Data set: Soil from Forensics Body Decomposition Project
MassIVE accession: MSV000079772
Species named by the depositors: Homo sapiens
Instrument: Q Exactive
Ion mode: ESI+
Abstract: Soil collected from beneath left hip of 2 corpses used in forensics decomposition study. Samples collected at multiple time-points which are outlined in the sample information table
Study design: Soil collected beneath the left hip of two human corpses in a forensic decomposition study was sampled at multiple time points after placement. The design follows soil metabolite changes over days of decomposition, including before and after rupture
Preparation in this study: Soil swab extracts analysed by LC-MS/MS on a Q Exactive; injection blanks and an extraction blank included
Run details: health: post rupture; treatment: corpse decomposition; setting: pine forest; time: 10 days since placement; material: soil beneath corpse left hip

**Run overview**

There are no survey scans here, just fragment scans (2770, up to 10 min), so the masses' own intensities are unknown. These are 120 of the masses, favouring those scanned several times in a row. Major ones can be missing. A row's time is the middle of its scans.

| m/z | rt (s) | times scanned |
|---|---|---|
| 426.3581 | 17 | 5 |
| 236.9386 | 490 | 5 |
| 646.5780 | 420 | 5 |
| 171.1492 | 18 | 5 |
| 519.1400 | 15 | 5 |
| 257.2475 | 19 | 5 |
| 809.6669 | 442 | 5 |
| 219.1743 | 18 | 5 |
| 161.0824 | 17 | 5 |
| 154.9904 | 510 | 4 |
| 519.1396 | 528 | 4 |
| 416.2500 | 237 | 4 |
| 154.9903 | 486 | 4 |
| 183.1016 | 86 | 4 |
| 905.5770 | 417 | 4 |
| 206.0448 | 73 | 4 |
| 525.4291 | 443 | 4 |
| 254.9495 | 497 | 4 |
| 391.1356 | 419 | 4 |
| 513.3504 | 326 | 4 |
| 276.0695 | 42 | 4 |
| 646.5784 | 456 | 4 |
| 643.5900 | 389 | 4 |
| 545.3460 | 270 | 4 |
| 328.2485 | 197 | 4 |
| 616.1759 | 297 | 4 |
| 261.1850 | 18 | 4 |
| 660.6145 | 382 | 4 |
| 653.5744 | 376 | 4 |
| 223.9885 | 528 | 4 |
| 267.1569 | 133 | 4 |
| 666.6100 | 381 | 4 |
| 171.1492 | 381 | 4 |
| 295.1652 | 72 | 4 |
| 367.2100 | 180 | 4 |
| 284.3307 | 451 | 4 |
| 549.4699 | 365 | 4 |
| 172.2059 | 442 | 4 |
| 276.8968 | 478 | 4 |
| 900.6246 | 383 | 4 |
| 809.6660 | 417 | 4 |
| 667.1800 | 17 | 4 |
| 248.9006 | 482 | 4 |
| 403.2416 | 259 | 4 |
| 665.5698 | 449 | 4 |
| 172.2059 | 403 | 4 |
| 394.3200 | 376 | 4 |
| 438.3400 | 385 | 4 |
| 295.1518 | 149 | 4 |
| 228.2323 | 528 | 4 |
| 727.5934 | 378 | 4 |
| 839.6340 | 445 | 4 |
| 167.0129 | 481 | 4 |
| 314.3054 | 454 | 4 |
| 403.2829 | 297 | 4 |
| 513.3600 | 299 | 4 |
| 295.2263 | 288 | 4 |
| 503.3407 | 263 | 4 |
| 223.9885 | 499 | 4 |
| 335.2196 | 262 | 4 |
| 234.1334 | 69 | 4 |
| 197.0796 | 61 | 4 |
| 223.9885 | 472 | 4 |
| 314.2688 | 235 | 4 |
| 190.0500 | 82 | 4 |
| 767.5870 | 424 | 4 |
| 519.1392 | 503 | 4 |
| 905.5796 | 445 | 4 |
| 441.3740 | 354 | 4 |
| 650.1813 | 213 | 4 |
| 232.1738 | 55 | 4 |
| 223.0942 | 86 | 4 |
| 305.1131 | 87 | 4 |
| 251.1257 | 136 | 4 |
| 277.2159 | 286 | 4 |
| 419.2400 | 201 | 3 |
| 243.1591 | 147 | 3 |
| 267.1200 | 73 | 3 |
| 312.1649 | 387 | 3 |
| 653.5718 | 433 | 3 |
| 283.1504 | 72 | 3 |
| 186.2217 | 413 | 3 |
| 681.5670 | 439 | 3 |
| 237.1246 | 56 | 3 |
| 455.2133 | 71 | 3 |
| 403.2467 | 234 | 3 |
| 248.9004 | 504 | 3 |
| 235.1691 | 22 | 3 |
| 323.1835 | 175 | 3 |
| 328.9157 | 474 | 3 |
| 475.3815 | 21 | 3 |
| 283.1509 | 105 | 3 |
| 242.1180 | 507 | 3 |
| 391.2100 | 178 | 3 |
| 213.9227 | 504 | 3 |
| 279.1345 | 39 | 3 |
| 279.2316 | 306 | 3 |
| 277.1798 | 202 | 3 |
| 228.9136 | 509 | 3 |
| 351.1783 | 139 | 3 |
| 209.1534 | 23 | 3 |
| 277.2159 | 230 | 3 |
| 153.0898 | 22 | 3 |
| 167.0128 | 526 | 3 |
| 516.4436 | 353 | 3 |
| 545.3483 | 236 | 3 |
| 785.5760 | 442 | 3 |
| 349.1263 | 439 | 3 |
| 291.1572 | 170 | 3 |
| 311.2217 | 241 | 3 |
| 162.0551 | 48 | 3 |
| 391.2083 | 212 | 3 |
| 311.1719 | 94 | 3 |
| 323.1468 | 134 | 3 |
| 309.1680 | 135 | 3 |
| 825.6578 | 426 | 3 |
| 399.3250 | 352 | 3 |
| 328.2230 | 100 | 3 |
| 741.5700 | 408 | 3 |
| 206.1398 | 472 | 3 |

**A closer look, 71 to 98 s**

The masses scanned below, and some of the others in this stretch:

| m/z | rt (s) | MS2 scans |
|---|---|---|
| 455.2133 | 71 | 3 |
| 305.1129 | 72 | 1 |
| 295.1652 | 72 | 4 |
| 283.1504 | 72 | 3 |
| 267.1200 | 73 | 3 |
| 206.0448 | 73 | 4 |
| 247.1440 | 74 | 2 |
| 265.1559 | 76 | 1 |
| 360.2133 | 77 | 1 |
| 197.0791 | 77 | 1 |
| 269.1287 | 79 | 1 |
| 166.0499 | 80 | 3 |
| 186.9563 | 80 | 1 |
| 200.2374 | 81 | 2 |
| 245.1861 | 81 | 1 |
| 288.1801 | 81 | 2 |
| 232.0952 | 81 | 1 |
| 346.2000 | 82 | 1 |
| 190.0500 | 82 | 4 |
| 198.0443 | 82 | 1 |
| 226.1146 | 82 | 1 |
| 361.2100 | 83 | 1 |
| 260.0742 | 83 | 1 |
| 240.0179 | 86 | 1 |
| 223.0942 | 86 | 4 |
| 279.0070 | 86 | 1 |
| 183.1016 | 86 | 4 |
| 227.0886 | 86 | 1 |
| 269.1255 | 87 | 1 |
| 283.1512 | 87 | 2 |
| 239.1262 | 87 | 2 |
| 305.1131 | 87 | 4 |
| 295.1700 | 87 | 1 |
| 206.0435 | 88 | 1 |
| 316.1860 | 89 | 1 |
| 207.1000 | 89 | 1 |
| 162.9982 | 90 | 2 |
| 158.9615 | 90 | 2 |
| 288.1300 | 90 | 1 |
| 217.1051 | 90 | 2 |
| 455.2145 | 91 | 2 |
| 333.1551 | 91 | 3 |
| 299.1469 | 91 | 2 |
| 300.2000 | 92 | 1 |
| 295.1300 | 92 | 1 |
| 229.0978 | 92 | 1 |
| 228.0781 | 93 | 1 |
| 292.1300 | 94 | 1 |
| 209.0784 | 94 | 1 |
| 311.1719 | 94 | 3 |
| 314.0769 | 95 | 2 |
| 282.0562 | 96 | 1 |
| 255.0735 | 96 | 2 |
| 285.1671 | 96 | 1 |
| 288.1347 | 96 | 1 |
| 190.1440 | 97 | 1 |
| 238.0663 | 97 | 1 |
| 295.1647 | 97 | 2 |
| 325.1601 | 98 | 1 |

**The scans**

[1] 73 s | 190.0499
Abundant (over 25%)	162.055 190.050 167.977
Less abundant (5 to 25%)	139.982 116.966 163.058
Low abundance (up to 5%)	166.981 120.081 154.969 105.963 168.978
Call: Likely Kynurenic acid, O=C(O)c1cc(=O)c2ccccc2[nH]1 (C10H7NO3, [M+H]+). Confidence 0.77.
Peaks: 190.050: C10H8NO3+ (precursor); 162.055: C9H8NO2+
Chance of each structure for C10H7NO3 [M+H]+: 77% Kynurenic acid, O=C(O)c1cc(=O)c2ccccc2[nH]1; 23% not listed

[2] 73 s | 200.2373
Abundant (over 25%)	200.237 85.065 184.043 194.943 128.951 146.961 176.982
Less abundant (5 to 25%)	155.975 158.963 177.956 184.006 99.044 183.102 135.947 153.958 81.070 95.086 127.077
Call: Best ion formula, uncertain: C13H30N+. Some main peaks are unassigned, so the spectrum may be mixed.

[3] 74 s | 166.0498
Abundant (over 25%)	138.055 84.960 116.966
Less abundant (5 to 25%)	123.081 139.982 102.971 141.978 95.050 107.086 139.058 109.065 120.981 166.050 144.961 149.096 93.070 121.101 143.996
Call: Best ion formula, uncertain: C8H8NO3+. Some main peaks are unassigned, so the spectrum may be mixed.

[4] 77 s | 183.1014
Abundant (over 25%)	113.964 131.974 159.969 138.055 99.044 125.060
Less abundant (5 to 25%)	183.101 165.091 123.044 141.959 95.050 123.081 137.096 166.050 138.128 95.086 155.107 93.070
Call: Ion C10H15O3+, likely [M+H]+ of C10H14O3; structure open. Some main peaks are unassigned, so the spectrum may be mixed.

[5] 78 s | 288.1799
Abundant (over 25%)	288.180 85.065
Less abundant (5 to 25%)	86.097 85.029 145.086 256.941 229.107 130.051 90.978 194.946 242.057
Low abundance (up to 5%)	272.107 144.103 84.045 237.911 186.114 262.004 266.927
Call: Best ion formula, uncertain: C14H26NO5+. Confidence 0.60.
Peaks: 288.180: C14H26NO5+ (precursor); 229.107: C11H17O5+; 144.103: C7H14NO2+; 86.097: C5H12N+; 85.065: C5H9O+; 85.029: C4H5O2+; 84.045: C4H6NO+

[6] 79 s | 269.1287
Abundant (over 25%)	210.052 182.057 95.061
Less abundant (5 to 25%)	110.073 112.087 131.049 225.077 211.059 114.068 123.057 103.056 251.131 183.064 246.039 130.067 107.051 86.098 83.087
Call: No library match. No confident formula. By mass alone: 95.061 C5H7N2+, 86.098 C5H12N+.

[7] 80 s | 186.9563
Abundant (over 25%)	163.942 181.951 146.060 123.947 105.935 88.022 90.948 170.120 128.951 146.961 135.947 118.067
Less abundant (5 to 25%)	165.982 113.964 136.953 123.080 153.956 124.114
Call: Reads as inorganic or metal-containing ion. Confidence 0.80.

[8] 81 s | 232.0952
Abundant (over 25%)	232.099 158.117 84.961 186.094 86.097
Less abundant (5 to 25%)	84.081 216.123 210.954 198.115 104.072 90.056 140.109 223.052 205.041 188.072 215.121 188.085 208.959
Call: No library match. No confident formula. By mass alone: 86.097 C5H12N+, 84.081 C5H10N+.

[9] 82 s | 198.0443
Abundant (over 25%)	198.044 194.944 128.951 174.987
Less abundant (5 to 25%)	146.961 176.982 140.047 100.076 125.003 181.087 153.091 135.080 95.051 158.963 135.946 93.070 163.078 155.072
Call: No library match. No confident formula. By mass alone: 93.070 C7H9+.

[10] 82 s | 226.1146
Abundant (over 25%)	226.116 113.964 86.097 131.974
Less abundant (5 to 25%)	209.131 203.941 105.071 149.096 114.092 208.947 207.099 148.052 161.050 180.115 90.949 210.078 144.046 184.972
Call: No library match. No confident formula.

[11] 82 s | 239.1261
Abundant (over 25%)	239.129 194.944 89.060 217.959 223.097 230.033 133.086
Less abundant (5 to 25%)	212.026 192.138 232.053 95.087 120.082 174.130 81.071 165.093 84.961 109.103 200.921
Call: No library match. No confident formula. By mass alone: 95.087 C7H11+, 89.060 C4H9O2+.

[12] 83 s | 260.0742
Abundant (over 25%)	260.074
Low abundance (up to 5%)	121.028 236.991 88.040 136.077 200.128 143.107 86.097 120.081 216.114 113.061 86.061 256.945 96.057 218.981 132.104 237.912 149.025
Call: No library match. No confident formula. By mass alone: 120.081 C8H10N+, 88.040 C3H6NO2+.

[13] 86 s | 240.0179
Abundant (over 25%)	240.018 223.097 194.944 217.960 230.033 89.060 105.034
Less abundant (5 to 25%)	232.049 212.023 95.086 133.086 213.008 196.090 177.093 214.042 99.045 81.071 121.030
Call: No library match. No confident formula. Neutral losses: HCN to 213.008, CO to 212.023. By mass alone: 89.060 C4H9O2+.

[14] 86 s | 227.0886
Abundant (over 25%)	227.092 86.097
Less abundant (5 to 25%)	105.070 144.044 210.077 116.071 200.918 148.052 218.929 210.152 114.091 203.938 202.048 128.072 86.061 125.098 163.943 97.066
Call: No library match. No confident formula.

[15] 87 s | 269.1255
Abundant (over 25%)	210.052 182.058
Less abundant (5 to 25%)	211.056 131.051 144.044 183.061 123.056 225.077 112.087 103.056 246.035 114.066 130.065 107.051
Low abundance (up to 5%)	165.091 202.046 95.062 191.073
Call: Likely Hypaphorine, C[N+](C)(C)C(Cc1c[nH]c2ccccc12)C(=O)O (C14H18N2O2, [M+Na]+). Confidence 0.76.
Peaks: 210.052: C11H9NNaO2+; 182.058: C10H9NNaO+; 165.091: C10H13O2+; 144.044: C9H6NO+; 130.065: C9H8N+ indolylmethyl (quinolinium); 123.056: C6H7N2O+
Chance of each structure: 76% Hypaphorine, C[N+](C)(C)C(Cc1c[nH]c2ccccc12)C(=O)O as [M+Na]+; 7% 3-(1H-indol-3-yl)-2-(propylamino)propanoic acid, CCCNC(Cc1c[nH]c2ccccc12)C(=O)O as [M+Na]+; 17% not listed

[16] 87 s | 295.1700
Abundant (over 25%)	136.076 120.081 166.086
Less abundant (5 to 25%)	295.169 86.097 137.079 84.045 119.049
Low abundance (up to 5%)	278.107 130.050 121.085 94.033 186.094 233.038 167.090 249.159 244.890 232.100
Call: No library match. No confident formula. By mass alone: 120.081 C8H10N+, 86.097 C5H12N+, 84.045 C4H6NO+.

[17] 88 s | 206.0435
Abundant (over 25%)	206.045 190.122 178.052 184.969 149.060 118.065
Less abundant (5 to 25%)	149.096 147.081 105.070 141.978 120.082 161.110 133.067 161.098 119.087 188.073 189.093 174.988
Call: Composition C10H8NO4+; not identified further. This scan alone may not settle the call. Some main peaks are unassigned, so the spectrum may be mixed.

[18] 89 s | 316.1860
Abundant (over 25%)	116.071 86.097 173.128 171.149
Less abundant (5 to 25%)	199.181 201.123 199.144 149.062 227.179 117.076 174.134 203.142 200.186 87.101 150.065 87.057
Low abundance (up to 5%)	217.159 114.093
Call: Ion C14H26N3O5+, likely [M+H]+ of C14H25N3O5; structure open. Confidence 0.95. Likely class: Carboxylic acids and derivatives.
Peaks: 201.123: C9H17N2O3+; 199.181: C11H23N2O+; 199.144: C10H19N2O2+; 173.128: C8H17N2O2+; 171.149: C9H19N2O+; 116.071: C5H10NO2+; 86.097: C5H12N+
Chance of each structure for C14H25N3O5 [M+H]+: 17% Ser-Ile-Pro, CCC(C)C(NC(=O)C(N)CO)C(=O)N1CCCC1C(=O)O; 5% Ser-Leu-Pro, CC(C)CC(NC(=O)C(N)CO)C(=O)N1CCCC1C(=O)O; 5% Ile-Ser-Pro, CCC(C)C(N)C(=O)NC(CO)C(=O)N1CCCC1C(=O)O; 73% not listed

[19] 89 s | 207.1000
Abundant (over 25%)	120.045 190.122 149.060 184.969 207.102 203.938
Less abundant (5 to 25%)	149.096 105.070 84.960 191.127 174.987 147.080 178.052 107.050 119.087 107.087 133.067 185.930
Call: Best ion formula, uncertain: C12H15O3+. The call may need more than this one scan. Some main peaks are unassigned, so the spectrum may be mixed.

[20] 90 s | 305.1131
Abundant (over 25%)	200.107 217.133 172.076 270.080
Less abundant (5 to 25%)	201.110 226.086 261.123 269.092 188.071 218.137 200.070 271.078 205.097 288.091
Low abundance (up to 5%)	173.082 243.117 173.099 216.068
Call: Composition C15H17N2O5+; not identified further. Confidence 0.93.
Peaks: 269.092: C15H13N2O3+; 261.123: C14H17N2O3+; 226.086: C14H12NO2+; 217.133: C13H17N2O+; 205.097: C11H13N2O2+; 200.107: C13H14NO+; 200.070: C12H10NO2+; 188.071: C11H10NO2+; 172.076: C11H10NO+

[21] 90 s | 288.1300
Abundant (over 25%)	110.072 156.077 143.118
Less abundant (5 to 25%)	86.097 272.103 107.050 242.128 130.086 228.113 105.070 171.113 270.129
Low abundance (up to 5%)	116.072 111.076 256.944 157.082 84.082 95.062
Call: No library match. Ranked ion formulas (unconfirmed): C10H18N5O5+, score 0.39. By mass alone: 156.077 C6H10N3O2+, 86.097 C5H12N+.

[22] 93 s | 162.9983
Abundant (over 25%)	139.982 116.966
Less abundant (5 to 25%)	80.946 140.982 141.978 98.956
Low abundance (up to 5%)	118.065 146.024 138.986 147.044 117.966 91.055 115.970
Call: Reads as inorganic or metal-containing ion. Confidence 0.80.

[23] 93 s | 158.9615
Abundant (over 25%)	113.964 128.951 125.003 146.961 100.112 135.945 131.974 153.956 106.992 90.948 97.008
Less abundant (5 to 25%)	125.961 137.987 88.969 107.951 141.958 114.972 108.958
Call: Reads as salt cluster ion. Confidence 0.80.

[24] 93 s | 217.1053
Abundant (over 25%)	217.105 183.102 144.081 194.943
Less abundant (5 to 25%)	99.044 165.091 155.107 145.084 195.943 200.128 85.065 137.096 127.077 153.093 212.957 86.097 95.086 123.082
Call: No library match. No confident formula. By mass alone: 86.097 C5H12N+.

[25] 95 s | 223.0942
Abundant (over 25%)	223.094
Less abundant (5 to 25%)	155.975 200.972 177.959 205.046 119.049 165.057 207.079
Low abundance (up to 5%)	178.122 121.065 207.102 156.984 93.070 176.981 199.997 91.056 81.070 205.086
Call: Best ion formula, uncertain: C10H16NaO4+. The call may need more than this one scan.

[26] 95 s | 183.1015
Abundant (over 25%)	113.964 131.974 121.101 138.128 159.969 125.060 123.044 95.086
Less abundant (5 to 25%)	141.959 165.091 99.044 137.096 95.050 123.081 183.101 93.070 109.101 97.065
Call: Ion C10H15O3+, likely [M+H]+ of C10H14O3; structure open. Confidence 0.79.
Peaks: 183.101: C10H15O3+ (precursor); 165.091: C10H13O2+; 137.096: C9H13O+; 125.060: C7H9O2+; 123.081: C8H11O+; 123.044: C7H7O2+; 109.101: C8H13+; 99.044: C5H7O2+; 97.065: C6H9O+; 95.086: C7H11+; 95.050: C6H7O+; 93.070: C7H9+

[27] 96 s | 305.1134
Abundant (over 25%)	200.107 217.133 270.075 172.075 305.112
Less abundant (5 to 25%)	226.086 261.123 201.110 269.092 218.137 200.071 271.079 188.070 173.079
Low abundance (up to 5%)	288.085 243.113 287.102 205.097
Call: Composition C15H17N2O5+; not identified further. Confidence 0.93.
Peaks: 305.112: C15H17N2O5+ (precursor); 270.075: C15H12NO4+; 269.092: C15H13N2O3+; 261.123: C14H17N2O3+; 243.113: C14H15N2O2+; 226.086: C14H12NO2+; 217.133: C13H17N2O+; 200.107: C13H14NO+; 200.071: C12H10NO2+; 188.070: C11H10NO2+; 172.075: C11H10NO+

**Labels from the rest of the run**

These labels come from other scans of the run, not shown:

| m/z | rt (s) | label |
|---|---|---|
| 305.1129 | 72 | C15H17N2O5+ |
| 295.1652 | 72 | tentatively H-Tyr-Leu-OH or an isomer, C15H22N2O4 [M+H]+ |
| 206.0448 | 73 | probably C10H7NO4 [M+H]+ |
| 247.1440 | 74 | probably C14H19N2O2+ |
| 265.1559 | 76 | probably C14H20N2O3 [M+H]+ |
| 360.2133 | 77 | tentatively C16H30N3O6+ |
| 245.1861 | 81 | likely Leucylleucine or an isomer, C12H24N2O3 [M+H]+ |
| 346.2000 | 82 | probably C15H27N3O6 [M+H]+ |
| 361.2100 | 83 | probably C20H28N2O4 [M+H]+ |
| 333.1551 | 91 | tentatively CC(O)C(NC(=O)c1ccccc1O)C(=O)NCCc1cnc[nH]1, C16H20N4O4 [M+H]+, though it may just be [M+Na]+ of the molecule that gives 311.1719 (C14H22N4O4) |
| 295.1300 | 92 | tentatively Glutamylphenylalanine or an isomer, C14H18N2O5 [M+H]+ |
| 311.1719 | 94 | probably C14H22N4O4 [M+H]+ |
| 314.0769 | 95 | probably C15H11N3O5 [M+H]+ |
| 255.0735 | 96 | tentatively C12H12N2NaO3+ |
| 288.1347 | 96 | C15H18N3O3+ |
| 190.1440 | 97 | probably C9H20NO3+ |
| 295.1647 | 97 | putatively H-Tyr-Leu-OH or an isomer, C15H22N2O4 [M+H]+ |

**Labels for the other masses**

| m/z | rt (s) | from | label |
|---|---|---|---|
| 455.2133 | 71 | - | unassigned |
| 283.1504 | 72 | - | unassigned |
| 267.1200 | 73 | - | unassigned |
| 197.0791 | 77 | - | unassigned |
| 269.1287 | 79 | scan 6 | unassigned |
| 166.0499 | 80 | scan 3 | tentatively C8H8NO3+ (the spectrum may be mixed) |
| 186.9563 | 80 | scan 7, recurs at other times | probably an inorganic or metal-containing ion (perhaps background, or a peak's tail) |
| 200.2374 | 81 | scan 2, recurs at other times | tentatively C13H30N+ (the spectrum may be mixed) (perhaps background, or a peak's tail) |
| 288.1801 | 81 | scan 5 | tentatively C14H26NO5+ |
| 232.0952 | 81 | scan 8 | unassigned |
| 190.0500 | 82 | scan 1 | likely Kynurenic acid, C10H7NO3 [M+H]+ |
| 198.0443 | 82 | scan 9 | unassigned |
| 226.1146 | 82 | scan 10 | unassigned |
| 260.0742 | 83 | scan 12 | unassigned |
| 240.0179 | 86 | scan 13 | unassigned |
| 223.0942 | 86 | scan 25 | tentatively C10H16NaO4+ |
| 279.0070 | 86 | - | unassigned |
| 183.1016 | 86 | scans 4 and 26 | probably C10H14O3 [M+H]+ (the spectrum may be mixed) |
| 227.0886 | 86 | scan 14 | unassigned |
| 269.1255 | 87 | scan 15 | likely Hypaphorine, C14H18N2O2 [M+Na]+ |
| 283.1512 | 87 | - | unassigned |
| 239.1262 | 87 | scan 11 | unassigned |
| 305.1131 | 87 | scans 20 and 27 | C15H17N2O5+ |
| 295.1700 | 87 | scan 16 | unassigned |
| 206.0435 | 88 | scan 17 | probably C10H8NO4+ (the spectrum may be mixed) |
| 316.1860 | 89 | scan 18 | probably C14H25N3O5 [M+H]+ |
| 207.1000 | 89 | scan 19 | tentatively C12H15O3+ (the spectrum may be mixed) |
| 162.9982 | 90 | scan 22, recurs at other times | probably an inorganic or metal-containing ion (perhaps background, or a peak's tail) |
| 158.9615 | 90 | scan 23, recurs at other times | probably a salt cluster ion (perhaps background, or a peak's tail) |
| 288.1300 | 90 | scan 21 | unassigned |
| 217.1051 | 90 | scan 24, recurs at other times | unassigned (perhaps background, or a peak's tail) |
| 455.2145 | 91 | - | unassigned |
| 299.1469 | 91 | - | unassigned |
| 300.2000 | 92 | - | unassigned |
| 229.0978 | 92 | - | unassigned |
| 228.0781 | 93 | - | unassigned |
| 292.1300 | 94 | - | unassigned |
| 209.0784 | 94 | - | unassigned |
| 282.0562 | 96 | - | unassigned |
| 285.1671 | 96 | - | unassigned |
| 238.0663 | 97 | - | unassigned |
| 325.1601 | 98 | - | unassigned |